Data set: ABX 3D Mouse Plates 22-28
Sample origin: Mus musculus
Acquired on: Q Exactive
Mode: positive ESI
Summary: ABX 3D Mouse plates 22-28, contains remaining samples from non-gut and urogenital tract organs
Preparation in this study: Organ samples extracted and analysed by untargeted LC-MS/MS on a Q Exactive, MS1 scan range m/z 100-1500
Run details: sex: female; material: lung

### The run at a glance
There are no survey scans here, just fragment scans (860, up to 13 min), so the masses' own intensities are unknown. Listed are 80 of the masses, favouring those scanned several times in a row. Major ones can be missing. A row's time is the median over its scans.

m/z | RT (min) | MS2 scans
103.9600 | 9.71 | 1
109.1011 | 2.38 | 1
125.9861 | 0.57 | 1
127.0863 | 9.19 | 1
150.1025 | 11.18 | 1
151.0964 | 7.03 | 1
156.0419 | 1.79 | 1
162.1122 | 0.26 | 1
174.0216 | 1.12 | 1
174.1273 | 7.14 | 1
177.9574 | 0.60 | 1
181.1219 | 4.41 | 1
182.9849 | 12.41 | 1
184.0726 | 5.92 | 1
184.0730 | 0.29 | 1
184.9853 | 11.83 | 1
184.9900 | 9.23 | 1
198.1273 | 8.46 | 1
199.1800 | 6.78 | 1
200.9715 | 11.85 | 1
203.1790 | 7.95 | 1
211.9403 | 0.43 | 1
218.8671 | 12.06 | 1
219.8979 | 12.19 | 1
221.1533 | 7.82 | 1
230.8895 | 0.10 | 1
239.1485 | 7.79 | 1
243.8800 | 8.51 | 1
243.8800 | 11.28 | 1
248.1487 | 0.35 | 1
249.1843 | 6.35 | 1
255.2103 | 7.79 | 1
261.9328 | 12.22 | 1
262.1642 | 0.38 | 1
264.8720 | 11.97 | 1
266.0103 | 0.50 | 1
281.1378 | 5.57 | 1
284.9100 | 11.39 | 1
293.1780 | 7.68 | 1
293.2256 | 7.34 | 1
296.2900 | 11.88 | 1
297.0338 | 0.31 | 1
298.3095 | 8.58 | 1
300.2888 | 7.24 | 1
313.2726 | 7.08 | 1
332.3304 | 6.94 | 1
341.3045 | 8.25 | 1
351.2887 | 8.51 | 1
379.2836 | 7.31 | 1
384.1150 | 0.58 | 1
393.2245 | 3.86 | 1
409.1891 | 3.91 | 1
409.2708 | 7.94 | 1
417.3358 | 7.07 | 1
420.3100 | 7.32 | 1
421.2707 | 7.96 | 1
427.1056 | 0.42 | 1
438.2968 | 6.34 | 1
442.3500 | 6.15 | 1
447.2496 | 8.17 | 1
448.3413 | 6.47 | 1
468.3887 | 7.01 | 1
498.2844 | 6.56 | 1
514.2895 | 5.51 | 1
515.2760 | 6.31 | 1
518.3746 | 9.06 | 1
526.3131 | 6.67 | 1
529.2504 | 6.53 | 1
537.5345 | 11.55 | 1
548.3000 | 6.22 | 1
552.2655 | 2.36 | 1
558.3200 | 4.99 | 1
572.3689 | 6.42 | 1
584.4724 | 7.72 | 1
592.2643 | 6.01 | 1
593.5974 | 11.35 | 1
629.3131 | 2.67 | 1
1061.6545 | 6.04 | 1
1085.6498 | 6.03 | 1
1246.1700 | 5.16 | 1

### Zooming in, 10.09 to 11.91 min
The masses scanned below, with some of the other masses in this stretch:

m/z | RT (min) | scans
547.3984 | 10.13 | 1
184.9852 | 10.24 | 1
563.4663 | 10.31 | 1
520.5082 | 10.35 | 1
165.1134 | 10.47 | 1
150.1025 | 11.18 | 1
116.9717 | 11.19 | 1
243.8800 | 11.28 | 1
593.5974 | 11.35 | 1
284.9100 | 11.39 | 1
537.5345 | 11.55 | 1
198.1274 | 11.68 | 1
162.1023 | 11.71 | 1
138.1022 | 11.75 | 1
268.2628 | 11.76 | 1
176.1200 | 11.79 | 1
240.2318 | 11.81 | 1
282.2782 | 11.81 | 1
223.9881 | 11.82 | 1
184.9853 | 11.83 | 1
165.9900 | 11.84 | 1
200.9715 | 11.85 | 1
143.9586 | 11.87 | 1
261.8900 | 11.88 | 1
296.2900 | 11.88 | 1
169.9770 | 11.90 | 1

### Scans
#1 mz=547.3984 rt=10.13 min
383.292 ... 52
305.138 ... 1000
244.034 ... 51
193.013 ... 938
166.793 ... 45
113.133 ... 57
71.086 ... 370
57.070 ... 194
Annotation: Composition C33H55O6+; not identified further. Confidence 1.00.
Fragment ions:
- 57.070 C4H9+
- 71.086 C5H11+
- 113.133 C8H17+
- 193.013 C9H5O5+
- 305.138 C17H21O5+

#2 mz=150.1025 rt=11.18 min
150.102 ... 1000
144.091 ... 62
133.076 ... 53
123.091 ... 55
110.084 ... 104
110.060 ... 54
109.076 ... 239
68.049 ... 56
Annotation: Composition C8H12N3+; not identified further. Confidence 1.00.
Fragment ions:
- 68.049 C4H6N+ loss of C4H6N2
- 109.076 C6H9N2+ loss of C2H3N
- 123.091 C7H11N2+ loss of HCN
- 133.076 C8H9N2+ loss of NH3
- 150.102 C8H12N3+ (precursor)

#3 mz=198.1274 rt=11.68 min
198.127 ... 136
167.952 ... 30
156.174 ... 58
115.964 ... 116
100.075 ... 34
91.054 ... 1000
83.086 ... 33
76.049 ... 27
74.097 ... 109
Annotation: Composition C14H16N+; not identified further. Confidence 1.00.
Fragment ions:
- 91.054 C7H7+
- 198.127 C14H16N+ (precursor)

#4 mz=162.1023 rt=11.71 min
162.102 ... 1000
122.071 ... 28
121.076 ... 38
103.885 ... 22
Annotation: Composition C9H12N3+; not identified further. Confidence 0.98.
Fragment ions:
- 121.076 C7H9N2+ loss of C2H3N
- 122.071 C6H8N3+ loss of C3H4
- 162.102 C9H12N3+ (precursor)

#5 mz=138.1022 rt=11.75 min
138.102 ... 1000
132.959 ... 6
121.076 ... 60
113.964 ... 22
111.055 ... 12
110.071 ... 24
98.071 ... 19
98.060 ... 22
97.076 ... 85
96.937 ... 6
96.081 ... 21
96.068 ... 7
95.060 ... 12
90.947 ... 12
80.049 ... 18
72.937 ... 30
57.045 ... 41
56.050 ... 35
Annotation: Composition C7H12N3+; not identified further. Confidence 1.00.
Fragment ions:
- 56.050 C3H6N+ loss of C4H6N2
- 57.045 C2H5N2+ loss of C5H7N
- 80.049 C5H6N+ loss of C2H6N2
- 95.060 C5H7N2+ loss of C2H5N
- 96.081 C6H10N+ loss of CH2N2
- 97.076 C5H9N2+ loss of C2H3N
- 98.071 C4H8N3+ loss of C3H4
- 110.071 C5H8N3+ loss of C2H4
- 121.076 C7H9N2+ loss of NH3
- 138.102 C7H12N3+ (precursor)

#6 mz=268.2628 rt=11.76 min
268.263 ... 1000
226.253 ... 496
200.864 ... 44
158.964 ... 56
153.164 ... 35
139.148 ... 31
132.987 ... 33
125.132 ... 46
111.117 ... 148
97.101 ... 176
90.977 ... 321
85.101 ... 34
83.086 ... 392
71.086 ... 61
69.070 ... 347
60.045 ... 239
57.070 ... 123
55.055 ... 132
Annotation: Ion formula probably C17H34NO+. Confidence 0.88.
Fragment ions:
- 55.055 C4H7+
- 57.070 C4H9+
- 60.045 C2H6NO+
- 69.070 C5H9+
- 71.086 C5H11+
- 83.086 C6H11+
- 85.101 C6H13+
- 97.101 C7H13+
- 111.117 C8H15+
- 125.132 C9H17+
- 139.148 C10H19+
- 153.164 C11H21+
- 226.253 C15H32N+ loss of C2H2O
- 268.263 C17H34NO+ (precursor)

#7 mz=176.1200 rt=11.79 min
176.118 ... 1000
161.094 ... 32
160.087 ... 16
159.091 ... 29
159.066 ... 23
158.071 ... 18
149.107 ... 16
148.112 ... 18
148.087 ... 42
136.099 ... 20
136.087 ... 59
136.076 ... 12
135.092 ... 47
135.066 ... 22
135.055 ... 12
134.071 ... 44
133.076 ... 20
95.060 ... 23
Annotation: Composition C10H14N3+; not identified further. Confidence 0.92.
Fragment ions:
- 95.060 C5H7N2+ loss of C5H7N
- 133.076 C8H9N2+ loss of C2H5N
- 134.071 C7H8N3+ loss of C3H6
- 135.092 C8H11N2+ loss of C2H3N
- 136.087 C7H10N3+ loss of C3H4
- 136.099 C8H12N2+•
- 148.087 C8H10N3+ loss of C2H4
- 149.107 C9H13N2+ loss of HCN
- 159.091 C10H11N2+ loss of NH3
- 160.087 C9H10N3+ loss of CH4
- 161.094 C9H11N3+•
- 176.118 C10H14N3+ (precursor)

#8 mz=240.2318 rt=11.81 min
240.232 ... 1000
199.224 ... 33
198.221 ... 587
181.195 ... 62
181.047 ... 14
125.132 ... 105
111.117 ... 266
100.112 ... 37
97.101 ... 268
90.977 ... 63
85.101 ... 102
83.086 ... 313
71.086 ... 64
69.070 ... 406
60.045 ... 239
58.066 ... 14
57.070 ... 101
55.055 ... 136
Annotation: Composition C15H30NO+; not identified further. Confidence 1.00.
Fragment ions:
- 55.055 C4H7+
- 57.070 C4H9+
- 60.045 C2H6NO+
- 69.070 C5H9+
- 71.086 C5H11+
- 83.086 C6H11+
- 85.101 C6H13+
- 97.101 C7H13+
- 100.112 C6H14N+
- 111.117 C8H15+
- 125.132 C9H17+
- 181.195 C13H25+ loss of C2H5NO
- 198.221 C13H28N+ loss of C2H2O
- 240.232 C15H30NO+ (precursor)

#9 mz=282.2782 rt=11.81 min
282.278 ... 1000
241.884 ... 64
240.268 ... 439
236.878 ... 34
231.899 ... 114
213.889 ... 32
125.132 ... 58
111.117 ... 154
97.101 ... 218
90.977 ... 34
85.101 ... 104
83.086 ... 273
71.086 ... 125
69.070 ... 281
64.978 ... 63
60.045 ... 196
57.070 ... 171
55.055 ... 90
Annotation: Composition C18H36NO+; not identified further. Confidence 1.00.
Fragment ions:
- 55.055 C4H7+
- 57.070 C4H9+
- 60.045 C2H6NO+
- 69.070 C5H9+
- 71.086 C5H11+
- 83.086 C6H11+
- 85.101 C6H13+
- 97.101 C7H13+
- 111.117 C8H15+
- 125.132 C9H17+
- 240.268 C16H34N+ loss of C2H2O
- 282.278 C18H36NO+ (precursor)
Possible structures (probability):
- CCCCCCC=CCCCCCCCCNC(C)=O as [M+H]+ (in silico) 9%
- N-[(2S,3R)-3-hydroxyhexadecan-2-yl]acetamide, CCCCCCCCCCCCCC(O)C(C)NC(C)=O as [M+H-H2O]+ 3%
- none of these 88%

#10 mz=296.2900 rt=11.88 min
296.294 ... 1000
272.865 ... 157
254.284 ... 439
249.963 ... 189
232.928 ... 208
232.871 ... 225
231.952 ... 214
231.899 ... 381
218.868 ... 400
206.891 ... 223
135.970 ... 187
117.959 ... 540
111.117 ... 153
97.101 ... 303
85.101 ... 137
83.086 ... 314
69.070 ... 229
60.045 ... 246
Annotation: By mass alone: 85.101 C6H13+, 83.086 C6H11+, 69.070 C5H9+, 60.045 C2H6NO+.

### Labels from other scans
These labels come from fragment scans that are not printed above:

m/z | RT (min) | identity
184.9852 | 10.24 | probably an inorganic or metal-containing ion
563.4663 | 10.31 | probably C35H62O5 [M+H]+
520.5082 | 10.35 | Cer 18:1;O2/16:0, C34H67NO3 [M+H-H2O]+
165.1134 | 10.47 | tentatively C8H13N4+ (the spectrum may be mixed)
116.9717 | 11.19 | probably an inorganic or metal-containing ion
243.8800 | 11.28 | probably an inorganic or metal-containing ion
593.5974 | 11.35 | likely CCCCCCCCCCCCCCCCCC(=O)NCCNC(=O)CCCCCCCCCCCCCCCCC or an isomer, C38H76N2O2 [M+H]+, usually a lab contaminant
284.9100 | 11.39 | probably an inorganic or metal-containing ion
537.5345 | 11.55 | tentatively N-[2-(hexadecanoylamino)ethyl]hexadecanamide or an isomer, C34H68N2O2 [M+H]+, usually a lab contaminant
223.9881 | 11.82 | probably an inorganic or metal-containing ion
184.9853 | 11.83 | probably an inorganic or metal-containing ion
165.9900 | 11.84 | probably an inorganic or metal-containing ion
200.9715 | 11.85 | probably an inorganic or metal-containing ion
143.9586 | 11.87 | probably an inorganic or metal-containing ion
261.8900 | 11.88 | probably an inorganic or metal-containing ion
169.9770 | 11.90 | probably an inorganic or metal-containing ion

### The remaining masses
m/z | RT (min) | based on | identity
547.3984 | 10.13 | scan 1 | C33H55O6+
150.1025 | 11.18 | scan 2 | C8H12N3+
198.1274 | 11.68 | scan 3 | C14H16N+
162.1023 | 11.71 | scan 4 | C9H12N3+
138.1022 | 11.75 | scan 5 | C7H12N3+
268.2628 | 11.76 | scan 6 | tentatively C17H34NO+
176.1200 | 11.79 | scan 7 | C10H14N3+
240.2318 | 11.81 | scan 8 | C15H30NO+
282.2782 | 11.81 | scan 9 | C18H36NO+
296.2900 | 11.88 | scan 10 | unassigned